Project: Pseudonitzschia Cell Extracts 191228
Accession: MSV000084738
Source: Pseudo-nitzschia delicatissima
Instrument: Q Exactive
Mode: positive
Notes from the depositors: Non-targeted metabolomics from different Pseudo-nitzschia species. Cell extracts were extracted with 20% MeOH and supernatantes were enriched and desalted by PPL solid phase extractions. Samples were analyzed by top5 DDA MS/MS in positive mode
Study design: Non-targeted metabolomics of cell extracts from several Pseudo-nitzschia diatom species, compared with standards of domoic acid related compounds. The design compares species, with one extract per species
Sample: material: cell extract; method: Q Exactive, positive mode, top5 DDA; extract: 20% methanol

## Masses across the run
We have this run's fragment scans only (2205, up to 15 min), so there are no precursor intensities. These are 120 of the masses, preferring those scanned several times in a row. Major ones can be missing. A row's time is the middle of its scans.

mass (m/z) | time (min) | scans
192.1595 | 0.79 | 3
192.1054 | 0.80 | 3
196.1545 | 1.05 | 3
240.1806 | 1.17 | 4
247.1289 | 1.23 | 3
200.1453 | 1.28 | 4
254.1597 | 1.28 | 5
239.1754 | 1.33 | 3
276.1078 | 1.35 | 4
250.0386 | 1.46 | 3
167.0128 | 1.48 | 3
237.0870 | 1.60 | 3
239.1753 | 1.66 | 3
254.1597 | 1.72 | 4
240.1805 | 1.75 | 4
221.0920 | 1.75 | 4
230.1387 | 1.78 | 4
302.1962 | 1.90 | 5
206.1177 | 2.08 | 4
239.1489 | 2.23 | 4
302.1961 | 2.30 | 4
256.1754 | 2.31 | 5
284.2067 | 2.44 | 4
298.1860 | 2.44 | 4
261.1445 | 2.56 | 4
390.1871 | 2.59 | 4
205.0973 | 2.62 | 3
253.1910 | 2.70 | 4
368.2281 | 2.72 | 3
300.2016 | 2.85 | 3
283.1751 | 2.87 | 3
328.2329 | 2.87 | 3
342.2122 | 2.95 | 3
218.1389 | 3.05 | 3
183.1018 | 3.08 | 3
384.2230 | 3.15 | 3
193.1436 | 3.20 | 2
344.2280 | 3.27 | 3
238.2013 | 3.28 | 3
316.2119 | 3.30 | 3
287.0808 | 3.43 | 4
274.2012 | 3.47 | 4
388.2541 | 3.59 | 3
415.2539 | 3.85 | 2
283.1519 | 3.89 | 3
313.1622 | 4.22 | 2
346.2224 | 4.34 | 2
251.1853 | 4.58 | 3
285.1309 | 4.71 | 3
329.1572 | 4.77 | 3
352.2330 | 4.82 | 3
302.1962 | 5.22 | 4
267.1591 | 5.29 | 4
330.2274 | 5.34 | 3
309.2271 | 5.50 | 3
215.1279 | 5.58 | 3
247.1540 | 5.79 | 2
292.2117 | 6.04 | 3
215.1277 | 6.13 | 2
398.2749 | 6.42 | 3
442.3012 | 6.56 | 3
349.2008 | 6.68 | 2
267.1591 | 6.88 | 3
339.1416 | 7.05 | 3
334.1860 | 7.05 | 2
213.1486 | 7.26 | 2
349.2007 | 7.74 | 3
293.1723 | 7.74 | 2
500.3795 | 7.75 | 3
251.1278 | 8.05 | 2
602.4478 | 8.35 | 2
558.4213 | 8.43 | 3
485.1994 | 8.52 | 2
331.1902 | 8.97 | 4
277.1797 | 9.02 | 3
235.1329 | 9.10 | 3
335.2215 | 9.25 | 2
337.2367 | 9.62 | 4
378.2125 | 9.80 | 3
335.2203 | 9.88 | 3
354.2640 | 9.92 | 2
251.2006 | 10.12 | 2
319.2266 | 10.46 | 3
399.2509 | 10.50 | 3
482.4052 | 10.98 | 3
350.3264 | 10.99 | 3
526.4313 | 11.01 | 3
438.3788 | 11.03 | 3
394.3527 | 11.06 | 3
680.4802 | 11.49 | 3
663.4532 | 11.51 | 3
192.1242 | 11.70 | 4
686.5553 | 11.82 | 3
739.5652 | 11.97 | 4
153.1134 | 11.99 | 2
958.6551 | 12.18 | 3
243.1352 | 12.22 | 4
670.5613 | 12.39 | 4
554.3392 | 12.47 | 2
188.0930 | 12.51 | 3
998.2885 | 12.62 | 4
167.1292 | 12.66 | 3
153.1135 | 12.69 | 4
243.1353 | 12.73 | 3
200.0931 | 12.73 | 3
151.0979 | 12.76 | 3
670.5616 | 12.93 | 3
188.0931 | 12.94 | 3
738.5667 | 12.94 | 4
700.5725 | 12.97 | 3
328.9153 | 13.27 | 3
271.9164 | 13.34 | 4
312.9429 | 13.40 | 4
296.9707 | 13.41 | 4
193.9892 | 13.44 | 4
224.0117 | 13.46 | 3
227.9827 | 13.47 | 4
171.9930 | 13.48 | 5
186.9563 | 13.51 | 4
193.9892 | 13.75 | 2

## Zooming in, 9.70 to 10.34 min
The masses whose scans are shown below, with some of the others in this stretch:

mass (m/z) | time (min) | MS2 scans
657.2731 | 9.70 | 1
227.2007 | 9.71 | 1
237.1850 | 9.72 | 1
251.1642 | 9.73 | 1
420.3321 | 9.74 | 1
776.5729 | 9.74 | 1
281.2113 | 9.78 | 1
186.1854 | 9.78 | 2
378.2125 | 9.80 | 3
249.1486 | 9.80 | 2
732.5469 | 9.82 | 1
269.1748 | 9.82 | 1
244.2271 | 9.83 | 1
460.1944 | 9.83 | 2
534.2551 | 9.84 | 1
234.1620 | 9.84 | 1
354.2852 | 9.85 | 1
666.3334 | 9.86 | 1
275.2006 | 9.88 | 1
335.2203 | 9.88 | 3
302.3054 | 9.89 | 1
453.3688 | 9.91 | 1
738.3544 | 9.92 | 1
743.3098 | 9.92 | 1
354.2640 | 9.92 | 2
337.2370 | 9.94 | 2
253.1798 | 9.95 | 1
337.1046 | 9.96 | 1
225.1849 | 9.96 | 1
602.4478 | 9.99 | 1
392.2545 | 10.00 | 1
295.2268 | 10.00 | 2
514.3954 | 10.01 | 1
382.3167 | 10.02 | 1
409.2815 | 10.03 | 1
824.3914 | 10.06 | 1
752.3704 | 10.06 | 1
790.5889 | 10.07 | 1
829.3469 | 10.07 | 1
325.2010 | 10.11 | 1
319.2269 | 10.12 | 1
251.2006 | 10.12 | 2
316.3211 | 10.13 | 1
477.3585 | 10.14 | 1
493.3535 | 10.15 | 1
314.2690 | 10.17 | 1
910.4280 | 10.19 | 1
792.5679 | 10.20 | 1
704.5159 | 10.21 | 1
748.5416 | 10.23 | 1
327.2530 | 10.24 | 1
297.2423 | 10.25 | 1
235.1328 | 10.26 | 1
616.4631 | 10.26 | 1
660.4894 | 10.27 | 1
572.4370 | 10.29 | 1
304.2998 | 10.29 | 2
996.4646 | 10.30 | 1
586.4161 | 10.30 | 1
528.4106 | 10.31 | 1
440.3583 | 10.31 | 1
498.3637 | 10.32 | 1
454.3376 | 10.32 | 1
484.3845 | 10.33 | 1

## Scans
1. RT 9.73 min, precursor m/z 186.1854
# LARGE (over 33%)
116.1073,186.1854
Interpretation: C11H24NO+; most likely C11H23NO as [M+H]+. No structure assigned. Estimated probability 1.00.
Chance of each structure for C11H23NO [M+H]+: 21% N-[(2S)-2-methylbutyl]hexanamide, CCCCCC(=O)NCC(C)CC; 6% N-pentylhexanamide, CCCCCNC(=O)CCCCC; 73% none of these

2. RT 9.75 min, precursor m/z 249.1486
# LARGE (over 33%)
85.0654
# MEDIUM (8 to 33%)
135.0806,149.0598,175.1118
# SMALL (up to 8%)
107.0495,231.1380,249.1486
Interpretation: The ion is C15H21O3+. Estimated probability 1.00.

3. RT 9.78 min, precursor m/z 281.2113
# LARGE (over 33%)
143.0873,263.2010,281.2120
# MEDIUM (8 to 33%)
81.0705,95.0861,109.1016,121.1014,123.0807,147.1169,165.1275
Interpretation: Mass differences fit H2O to 263.2010. The ion is C17H29O3+. Estimated probability 0.99.

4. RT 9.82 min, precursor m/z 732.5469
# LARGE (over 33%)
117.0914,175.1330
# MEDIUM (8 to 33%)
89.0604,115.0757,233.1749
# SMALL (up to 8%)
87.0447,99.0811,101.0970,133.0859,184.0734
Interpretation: Fragment formulas: 175.1330 C9H19O3+, 117.0914 C6H13O2+. [M+NH4]+ of C36H74O13; best candidate, uncertain: PPG (12), CC(O)COC(C)COC(C)COC(C)COC(C)COC(C)COC(C)COC(C)COC(C)COC(C)COC(C)COC(C)CO. Estimated probability 0.68. Likely class: Organooxygen compounds.
Chance of each structure for C36H74O13 [M+NH4]+: 68% PPG (12), CC(O)COC(C)COC(C)COC(C)COC(C)COC(C)COC(C)COC(C)COC(C)COC(C)COC(C)COC(C)CO; 5% OCCCOCCCOCCCOCCCOCCCOCCCOCCCOCCCOCCCOCCCOCCCOCCCO; 27% none of these

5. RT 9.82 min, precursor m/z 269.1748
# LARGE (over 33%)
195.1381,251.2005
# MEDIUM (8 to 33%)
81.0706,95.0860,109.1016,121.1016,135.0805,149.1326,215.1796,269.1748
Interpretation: The ion is C15H25O4+. Estimated probability 0.99.

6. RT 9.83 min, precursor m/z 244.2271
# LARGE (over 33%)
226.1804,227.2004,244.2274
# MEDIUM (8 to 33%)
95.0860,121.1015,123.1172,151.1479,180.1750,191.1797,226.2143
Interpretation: Mass differences fit NH3 to 227.2004. Fragment formulas: 227.2004 C14H27O2+, 191.1797 C14H23+, 180.1750 C12H22N+, 123.1172 C9H15+, 121.1015 C9H13+, 95.0860 C7H11+. C14H30NO2+; most likely C14H26O2 as [M+NH4]+. No structure assigned. Estimated probability 0.82.

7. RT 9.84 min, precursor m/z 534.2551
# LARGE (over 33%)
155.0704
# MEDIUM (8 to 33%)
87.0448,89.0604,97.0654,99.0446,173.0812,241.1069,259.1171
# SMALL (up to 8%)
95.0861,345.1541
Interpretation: C24H40NO12+; most likely C24H36O12 as [M+NH4]+. No structure assigned. Estimated probability 0.93.
Chance of each structure for C24H36O12 [M+NH4]+: 40% CC1CC(=O)OC(C)CC(=O)OC(C)CC(=O)OC(C)CC(=O)OC(C)CC(=O)OC(C)CC(=O)O1; 60% none of these

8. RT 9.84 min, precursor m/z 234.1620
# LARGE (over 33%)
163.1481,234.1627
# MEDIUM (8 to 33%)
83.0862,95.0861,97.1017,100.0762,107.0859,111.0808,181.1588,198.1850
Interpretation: Mass differences fit HCl to 198.1850. Assigned ions: 198.1850 C12H24NO+, 107.0859 C8H11+, 100.0762 C5H10NO+, 97.1017 C7H13+, 95.0861 C7H11+, 83.0862 C6H11+. Ion formula probably C12H25ClNO+. Estimated probability 0.79.

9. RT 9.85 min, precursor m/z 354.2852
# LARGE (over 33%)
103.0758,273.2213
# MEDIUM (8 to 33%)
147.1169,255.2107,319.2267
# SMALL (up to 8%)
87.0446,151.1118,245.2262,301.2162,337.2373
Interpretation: Fragment formulas: 151.1118 C10H15O+, 147.1169 C11H15+, 103.0758 C5H11O2+. C17H40NO6+; most likely C17H36O6 as [M+NH4]+. No structure assigned. Much of the strong signal is not assigned to this ion.

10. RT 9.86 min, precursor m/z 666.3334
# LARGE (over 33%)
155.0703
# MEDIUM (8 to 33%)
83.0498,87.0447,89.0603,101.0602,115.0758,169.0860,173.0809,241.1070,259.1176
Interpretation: C30H52NO15+; most likely C30H48O15 as [M+NH4]+. No structure assigned. Estimated probability 0.96. Likely class: Carboxylic acids and derivatives.

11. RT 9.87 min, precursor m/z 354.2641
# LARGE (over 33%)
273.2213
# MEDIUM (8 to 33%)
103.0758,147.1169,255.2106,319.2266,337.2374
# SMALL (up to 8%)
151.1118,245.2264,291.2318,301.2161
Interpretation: C20H36NO4+; most likely C20H32O4 as [M+NH4]+. No structure assigned. Estimated probability 0.96. Likely class: Prenol lipids.

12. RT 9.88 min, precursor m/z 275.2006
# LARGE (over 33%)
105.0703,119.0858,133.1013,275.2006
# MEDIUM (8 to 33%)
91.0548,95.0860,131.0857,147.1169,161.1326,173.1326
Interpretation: Assigned ions: 173.1326 C13H17+, 133.1013 C10H13+, 119.0858 C9H11+, 105.0703 C8H9+, 95.0860 C7H11+, 91.0548 C7H7+. The ion is C18H27O2+. Estimated probability 1.00. Likely class: Fatty Acyls.

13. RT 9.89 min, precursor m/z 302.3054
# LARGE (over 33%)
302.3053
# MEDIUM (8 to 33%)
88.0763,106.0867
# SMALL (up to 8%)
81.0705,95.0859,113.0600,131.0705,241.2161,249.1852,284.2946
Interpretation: The ion is C18H40NO2+. Estimated probability 1.00.

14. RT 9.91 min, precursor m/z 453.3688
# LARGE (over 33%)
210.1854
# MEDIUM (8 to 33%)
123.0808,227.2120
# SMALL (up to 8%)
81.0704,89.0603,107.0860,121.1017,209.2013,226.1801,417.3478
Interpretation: Assigned ions: 227.2120 C13H27N2O+, 210.1854 C13H24NO+, 123.0808 C8H11O+. Ion formula probably C26H49N2O4+. Estimated probability 0.87.

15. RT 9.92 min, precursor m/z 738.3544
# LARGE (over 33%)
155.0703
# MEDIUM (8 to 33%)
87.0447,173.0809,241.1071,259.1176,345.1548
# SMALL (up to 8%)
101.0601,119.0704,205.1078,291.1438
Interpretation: C33H56NO17+; most likely C33H52O17 as [M+NH4]+. No structure assigned. Estimated probability 0.97. Likely class: Carboxylic acids and derivatives.
Chance of each structure for C33H52O17 [M+NH4]+: 19% COC(=O)CC(C)OC(=O)CC(C)OC(=O)CC(C)OC(=O)CC(C)OC(=O)CC(C)OC(=O)CC(C)OC(=O)CC(C)OC(=O)CC(C)O (in silico); 81% none of these

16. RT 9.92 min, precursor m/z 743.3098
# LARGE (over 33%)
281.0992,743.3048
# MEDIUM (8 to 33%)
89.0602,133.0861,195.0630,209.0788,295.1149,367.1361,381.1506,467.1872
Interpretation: Appears at about the same time as scan 15, and the two masses fit one molecule, C33H52O17, as [M+NH4]+ there and [M+Na]+ here. Without that clue: Low-mass fragments fit 133.0861 C6H13O3+, 89.0602 C4H9O2+.

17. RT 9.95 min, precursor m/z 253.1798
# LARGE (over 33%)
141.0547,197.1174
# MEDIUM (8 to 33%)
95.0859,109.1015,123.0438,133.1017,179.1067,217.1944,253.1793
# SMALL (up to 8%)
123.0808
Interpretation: Peaks explained: 197.1174 C11H17O3+, 179.1067 C11H15O2+, 141.0547 C7H9O3+, 133.1017 C10H13+, 109.1015 C8H13+, 95.0859 C7H11+. The ion is C15H25O3+. Estimated probability 1.00.

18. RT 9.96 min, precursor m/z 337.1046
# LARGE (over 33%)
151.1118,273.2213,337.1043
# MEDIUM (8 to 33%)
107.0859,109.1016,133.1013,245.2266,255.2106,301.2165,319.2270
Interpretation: Ion formula probably C18H18NaO5+. This spectrum alone may not be enough to confirm it. Estimated probability 0.71.

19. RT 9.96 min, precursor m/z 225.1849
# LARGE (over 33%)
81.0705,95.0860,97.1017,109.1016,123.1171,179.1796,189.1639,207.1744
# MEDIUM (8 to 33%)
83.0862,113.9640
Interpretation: The ion is C14H25O2+. Estimated probability 1.00.

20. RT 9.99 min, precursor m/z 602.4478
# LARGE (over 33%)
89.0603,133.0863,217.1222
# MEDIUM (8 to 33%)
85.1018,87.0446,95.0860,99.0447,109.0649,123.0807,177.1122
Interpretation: Ion formula probably C29H64NO11+. Estimated probability 0.58.

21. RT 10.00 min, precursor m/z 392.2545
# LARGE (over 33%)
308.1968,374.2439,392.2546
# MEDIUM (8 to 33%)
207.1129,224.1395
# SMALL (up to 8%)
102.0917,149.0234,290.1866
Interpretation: Fragments: 374.2439 C21H32N3O3+, 308.1968 C16H26N3O3+, 290.1866 C16H24N3O2+, 224.1395 C11H18N3O2+, 207.1129 C11H15N2O2+. The ion is C21H34N3O4+. Estimated probability 1.00. Likely class: Benzene and substituted derivatives.

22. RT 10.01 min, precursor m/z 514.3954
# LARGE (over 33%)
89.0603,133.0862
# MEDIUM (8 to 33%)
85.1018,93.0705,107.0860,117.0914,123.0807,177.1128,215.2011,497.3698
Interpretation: Mass differences fit NH3 to 497.3698. [M+NH4]+ of C25H52O9; a weak lead is CCCCCCCCCOCCOCCOCCOCCOCCOCCOCCOCCO or something close to it. Estimated probability 0.50. Likely class: Organooxygen compounds.
Chance of each structure for C25H52O9 [M+NH4]+: 27% CCCCCCCCCOCCOCCOCCOCCOCCOCCOCCOCCO; 73% none of these

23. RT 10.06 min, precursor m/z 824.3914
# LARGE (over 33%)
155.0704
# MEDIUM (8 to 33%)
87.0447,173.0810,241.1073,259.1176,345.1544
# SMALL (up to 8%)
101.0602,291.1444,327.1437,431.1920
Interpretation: Fragments: 259.1176 C12H19O6+, 241.1073 C12H17O5+, 155.0704 C8H11O3+. C37H62NO19+; most likely C37H58O19 as [M+NH4]+. No structure assigned. Estimated probability 0.84. Likely class: Carboxylic acids and derivatives.
Chance of each structure for C37H58O19 [M+NH4]+: 16% COC(=O)CC(C)OC(=O)CC(C)OC(=O)CC(C)OC(=O)CC(C)OC(=O)CC(C)OC(=O)CC(C)OC(=O)CC(C)OC(=O)CC(C)OC(=O)CC(C)O (in silico); 3% COC(C)CC(=O)OC(C)CC(=O)OC(C)CC(=O)OC(C)CC(=O)OC(C)CC(=O)OC(C)CC(=O)OC(C)CC(=O)OC(C)CC(=O)OC(C)CC(=O)O (in silico); 81% none of these

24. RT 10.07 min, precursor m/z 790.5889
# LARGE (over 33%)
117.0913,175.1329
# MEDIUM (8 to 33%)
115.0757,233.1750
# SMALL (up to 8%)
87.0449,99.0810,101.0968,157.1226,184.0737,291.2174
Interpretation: Peaks explained: 233.1750 C12H25O4+, 175.1329 C9H19O3+, 117.0913 C6H13O2+, 115.0757 C6H11O2+. [M+NH4]+ of C39H80O14, probably CC(O)COC(C)COC(C)COC(C)COC(C)COC(C)COC(C)COC(C)COC(C)COC(C)COC(C)COC(C)COC(C)CO. Estimated probability 0.76. Likely class: Organooxygen compounds.
Chance of each structure for C39H80O14 [M+NH4]+: 76% CC(O)COC(C)COC(C)COC(C)COC(C)COC(C)COC(C)COC(C)COC(C)COC(C)COC(C)COC(C)COC(C)CO; 24% none of these

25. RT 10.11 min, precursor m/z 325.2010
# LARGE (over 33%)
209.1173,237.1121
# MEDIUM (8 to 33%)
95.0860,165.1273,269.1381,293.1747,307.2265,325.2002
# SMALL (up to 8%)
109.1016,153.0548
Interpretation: Mass differences fit C4H8 to 269.1381. Assigned ions: 269.1381 C14H21O5+, 237.1121 C13H17O4+, 209.1173 C12H17O3+, 165.1273 C11H17O+. C18H29O5+; most likely C18H28O5 as [M+H]+. No structure assigned. Estimated probability 0.81.

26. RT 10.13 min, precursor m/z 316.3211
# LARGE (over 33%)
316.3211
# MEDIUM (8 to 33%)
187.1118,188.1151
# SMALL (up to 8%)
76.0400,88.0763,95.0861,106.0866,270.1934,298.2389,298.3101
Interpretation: Mass differences fit H2O to 298.3101. The ion is C19H42NO2+.

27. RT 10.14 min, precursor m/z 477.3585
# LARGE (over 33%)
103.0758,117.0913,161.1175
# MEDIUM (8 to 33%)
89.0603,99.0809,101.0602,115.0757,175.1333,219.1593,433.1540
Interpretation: Low-mass fragments fit 161.1175 C8H17O3+, 117.0913 C6H13O2+, 115.0757 C6H11O2+, 103.0758 C5H11O2+, 101.0602 C5H9O2+. Tentative formulas, best first: C29H49O5+ 0.49.

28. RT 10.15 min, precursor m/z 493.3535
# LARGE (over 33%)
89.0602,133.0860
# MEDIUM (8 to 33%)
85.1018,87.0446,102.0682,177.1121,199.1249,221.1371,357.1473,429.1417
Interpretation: Low-mass fragments fit 133.0860 C6H13O3+, 89.0602 C4H9O2+, 87.0446 C4H7O2+, 85.1018 C6H13+. Tentative formulas, best first: C29H49O6+ 0.25.

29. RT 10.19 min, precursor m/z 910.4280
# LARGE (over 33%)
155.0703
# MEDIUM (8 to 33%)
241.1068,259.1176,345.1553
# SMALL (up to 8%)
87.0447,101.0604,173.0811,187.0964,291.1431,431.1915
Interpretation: Ion formula probably C41H68NO21+. Estimated probability 0.53.

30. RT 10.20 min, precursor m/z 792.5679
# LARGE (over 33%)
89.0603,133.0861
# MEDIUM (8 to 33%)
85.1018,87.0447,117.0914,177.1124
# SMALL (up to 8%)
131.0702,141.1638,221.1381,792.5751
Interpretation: Fragments: 133.0861 C6H13O3+, 89.0603 C4H9O2+. [M+NH4]+ of C38H78O15; a weak lead is CCCCCCCCCCOCCOCCOCCOCCOCCOCCOCCOCCOCCOCCOCCOCCOCCOCCO or something close to it. Estimated probability 0.69. Likely class: Organooxygen compounds.

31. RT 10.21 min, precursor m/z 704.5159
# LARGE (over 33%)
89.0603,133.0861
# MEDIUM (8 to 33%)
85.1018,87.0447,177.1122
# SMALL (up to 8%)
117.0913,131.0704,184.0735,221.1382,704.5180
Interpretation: [M+NH4]+ of C34H70O13; a weak lead is CCCCCCCCCCOCCOCCOCCOCCOCCOCCOCCOCCOCCOCCOCCOCCO or something close to it. Estimated probability 0.54. Likely class: Organooxygen compounds.

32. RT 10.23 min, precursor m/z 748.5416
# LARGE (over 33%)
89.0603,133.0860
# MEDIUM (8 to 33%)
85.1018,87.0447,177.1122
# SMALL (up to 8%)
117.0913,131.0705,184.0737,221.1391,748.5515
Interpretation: [M+NH4]+ of C36H74O14; a weak lead is CCCCCCCCCCOCCOCCOCCOCCOCCOCCOCCOCCOCCOCCOCCOCCOCCO or something close to it. Estimated probability 0.58. Likely class: Organooxygen compounds.

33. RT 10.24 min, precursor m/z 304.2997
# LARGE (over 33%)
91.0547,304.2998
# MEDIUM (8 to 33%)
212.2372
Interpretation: Benzododecinium, CCCCCCCCCCCC[N+](C)(C)Cc1ccccc1 or a close isomer (C21H38N, [M]+). Estimated probability 0.97. Likely class: Benzene and substituted derivatives.

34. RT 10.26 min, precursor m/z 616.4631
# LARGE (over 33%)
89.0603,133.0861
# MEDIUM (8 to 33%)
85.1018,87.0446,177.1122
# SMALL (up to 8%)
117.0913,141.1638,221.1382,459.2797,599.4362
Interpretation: [M+NH4]+ of C30H62O11; a weak lead is CCCCCCCCCCOCCOCCOCCOCCOCCOCCOCCOCCOCCOCCO or something close to it. Estimated probability 0.60. Likely class: Organooxygen compounds.

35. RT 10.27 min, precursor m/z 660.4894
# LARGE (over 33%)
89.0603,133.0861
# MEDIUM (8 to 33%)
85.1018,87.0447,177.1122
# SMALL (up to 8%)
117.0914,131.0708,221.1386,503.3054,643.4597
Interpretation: Fragments: 177.1122 C8H17O4+, 133.0861 C6H13O3+, 89.0603 C4H9O2+, 85.1018 C6H13+. [M+NH4]+ of C32H66O12; a weak lead is CCCCCCCCCCOCCOCCOCCOCCOCCOCCOCCOCCOCCOCCOCCO or something close to it. Estimated probability 0.59. Likely class: Organooxygen compounds.

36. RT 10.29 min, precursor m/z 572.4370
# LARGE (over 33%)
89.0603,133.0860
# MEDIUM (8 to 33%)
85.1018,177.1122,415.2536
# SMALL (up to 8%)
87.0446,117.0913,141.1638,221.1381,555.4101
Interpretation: [M+NH4]+ of C28H58O10; a weak lead is CCCCCCCCCCOCCOCCOCCOCCOCCOCCOCCOCCOCCO or something close to it. Estimated probability 0.56. Likely class: Organooxygen compounds.

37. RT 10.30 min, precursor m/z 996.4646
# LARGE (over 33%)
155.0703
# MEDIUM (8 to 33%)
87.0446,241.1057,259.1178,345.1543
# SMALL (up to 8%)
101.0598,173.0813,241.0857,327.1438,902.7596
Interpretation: Low-mass fragments fit 173.0813 C8H13O4+, 155.0703 C8H11O3+, 101.0598 C5H9O2+, 87.0446 C4H7O2+.

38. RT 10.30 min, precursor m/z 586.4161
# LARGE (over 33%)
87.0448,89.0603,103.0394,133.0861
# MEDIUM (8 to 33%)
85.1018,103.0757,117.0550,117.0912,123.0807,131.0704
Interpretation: [M+NH4]+ of C28H56O11; a weak lead is CCCCCCCCCCOCCOCCOCCOCCOCCOCCOCCOCCOCC(=O)O or something close to it. Estimated probability 0.56.

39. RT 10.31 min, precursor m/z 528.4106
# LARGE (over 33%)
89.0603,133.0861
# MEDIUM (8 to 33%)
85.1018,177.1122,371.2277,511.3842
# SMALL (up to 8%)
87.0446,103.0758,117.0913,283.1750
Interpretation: Mass differences fit NH3 to 511.3842. Fragment formulas: 511.3842 C26H55O9+, 371.2277 C16H35O9+, 177.1122 C8H17O4+, 133.0861 C6H13O3+, 89.0603 C4H9O2+, 85.1018 C6H13+. [M+NH4]+ of C26H54O9; a weak lead is CCCCCCCCCCOCCOCCOCCOCCOCCOCCOCCOCCO or something close to it. Estimated probability 0.68. Likely class: Organooxygen compounds.

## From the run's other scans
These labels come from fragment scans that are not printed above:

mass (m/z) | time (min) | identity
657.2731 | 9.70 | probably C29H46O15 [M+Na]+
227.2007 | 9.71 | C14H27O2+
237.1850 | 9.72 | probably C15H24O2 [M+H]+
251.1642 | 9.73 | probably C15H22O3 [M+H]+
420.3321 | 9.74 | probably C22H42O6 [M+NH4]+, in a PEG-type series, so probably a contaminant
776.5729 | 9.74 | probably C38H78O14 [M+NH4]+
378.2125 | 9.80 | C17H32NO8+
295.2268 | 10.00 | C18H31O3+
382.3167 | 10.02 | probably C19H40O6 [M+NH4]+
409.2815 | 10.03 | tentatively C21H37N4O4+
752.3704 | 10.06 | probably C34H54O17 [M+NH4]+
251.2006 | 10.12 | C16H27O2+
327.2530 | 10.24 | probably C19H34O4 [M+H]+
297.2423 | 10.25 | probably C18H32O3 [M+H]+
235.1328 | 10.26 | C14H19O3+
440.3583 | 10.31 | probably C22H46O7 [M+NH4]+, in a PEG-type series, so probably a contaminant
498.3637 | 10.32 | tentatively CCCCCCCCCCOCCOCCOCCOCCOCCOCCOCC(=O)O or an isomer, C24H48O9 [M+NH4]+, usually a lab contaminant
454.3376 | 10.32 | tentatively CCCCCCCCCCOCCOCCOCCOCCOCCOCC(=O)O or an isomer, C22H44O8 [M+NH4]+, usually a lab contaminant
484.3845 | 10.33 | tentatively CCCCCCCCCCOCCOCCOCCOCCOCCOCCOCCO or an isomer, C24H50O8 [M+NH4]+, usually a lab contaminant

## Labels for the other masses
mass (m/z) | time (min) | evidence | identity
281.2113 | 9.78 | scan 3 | C17H29O3+
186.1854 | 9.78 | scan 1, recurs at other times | probably C11H23NO [M+H]+ (perhaps background, or a peak's tail)
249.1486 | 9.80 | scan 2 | C15H21O3+
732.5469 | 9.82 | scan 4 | tentatively PPG (12), C36H74O13 [M+NH4]+, usually a lab contaminant
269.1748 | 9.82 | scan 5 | C15H25O4+
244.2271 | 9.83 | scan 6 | probably C14H26O2 [M+NH4]+, in a PEG-type series, so probably a contaminant
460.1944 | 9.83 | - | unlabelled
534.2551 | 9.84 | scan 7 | probably C24H36O12 [M+NH4]+
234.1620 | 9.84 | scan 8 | tentatively C12H25ClNO+
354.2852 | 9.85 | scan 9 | probably C17H36O6 [M+NH4]+ (the spectrum may be mixed)
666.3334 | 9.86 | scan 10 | probably C30H48O15 [M+NH4]+
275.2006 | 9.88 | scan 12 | C18H27O2+
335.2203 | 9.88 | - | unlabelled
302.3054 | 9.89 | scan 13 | C18H40NO2+
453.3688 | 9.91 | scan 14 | tentatively C26H49N2O4+
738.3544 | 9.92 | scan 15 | probably C33H52O17 [M+NH4]+
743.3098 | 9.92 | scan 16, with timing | probably [M+Na]+ of the molecule that gives 738.3544 (C33H52O17)
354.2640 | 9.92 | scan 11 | probably C20H32O4 [M+NH4]+
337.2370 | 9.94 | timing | probably [M+H]+ of the molecule that gives 354.2640 (C20H32O4)
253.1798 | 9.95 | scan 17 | C15H25O3+
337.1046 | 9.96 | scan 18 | tentatively C18H18NaO5+
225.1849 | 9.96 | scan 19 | C14H25O2+
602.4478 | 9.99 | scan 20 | tentatively C29H64NO11+
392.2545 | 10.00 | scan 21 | C21H34N3O4+
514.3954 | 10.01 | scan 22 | tentatively CCCCCCCCCOCCOCCOCCOCCOCCOCCOCCOCCO or an isomer, C25H52O9 [M+NH4]+, usually a lab contaminant
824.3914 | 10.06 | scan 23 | probably C37H58O19 [M+NH4]+
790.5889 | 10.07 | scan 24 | likely CC(O)COC(C)COC(C)COC(C)COC(C)COC(C)COC(C)COC(C)COC(C)COC(C)COC(C)COC(C)COC(C)CO, C39H80O14 [M+NH4]+, usually a lab contaminant
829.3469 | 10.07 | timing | probably [M+Na]+ of the molecule that gives 824.3914 (C37H58O19)
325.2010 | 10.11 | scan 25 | probably C18H28O5 [M+H]+
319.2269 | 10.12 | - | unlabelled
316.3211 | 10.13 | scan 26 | probably C19H42NO2+
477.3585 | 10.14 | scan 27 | unlabelled
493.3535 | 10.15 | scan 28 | unlabelled
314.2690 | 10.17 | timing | probably [M+NH4]+ of the molecule that gives 297.2423 (C18H32O3)
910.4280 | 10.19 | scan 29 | tentatively C41H68NO21+
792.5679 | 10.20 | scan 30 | tentatively CCCCCCCCCCOCCOCCOCCOCCOCCOCCOCCOCCOCCOCCOCCOCCOCCOCCO or an isomer, C38H78O15 [M+NH4]+, usually a lab contaminant
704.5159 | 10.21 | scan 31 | tentatively CCCCCCCCCCOCCOCCOCCOCCOCCOCCOCCOCCOCCOCCOCCOCCO or an isomer, C34H70O13 [M+NH4]+, usually a lab contaminant
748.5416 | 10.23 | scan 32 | tentatively CCCCCCCCCCOCCOCCOCCOCCOCCOCCOCCOCCOCCOCCOCCOCCOCCO or an isomer, C36H74O14 [M+NH4]+, usually a lab contaminant
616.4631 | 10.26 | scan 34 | tentatively CCCCCCCCCCOCCOCCOCCOCCOCCOCCOCCOCCOCCOCCO or an isomer, C30H62O11 [M+NH4]+, usually a lab contaminant
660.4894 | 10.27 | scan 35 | tentatively CCCCCCCCCCOCCOCCOCCOCCOCCOCCOCCOCCOCCOCCOCCO or an isomer, C32H66O12 [M+NH4]+, usually a lab contaminant
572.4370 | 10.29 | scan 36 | tentatively CCCCCCCCCCOCCOCCOCCOCCOCCOCCOCCOCCOCCO or an isomer, C28H58O10 [M+NH4]+, usually a lab contaminant
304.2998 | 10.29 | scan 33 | Benzododecinium or an isomer, C21H38N [M]+, usually a lab contaminant
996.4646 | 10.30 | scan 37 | unlabelled
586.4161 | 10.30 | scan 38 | tentatively CCCCCCCCCCOCCOCCOCCOCCOCCOCCOCCOCCOCC(=O)O or an isomer, C28H56O11 [M+NH4]+, usually a lab contaminant
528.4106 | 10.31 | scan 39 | tentatively CCCCCCCCCCOCCOCCOCCOCCOCCOCCOCCOCCO or an isomer, C26H54O9 [M+NH4]+, usually a lab contaminant

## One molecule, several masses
- At 9.92 min, 2 masses probably come from one molecule, C33H52O17: 738.3544 [M+NH4]+ and 743.3098 [M+Na]+.
- At 9.92 min, 2 masses probably come from one molecule, C20H32O4: 354.2640 [M+NH4]+ and 337.2370 [M+H]+.
- At 10.06 min, 2 masses probably come from one molecule, C37H58O19: 824.3914 [M+NH4]+ and 829.3469 [M+Na]+.
- At 10.25 min, 2 masses probably come from one molecule, C18H32O3: 297.2423 [M+H]+ and 314.2690 [M+NH4]+.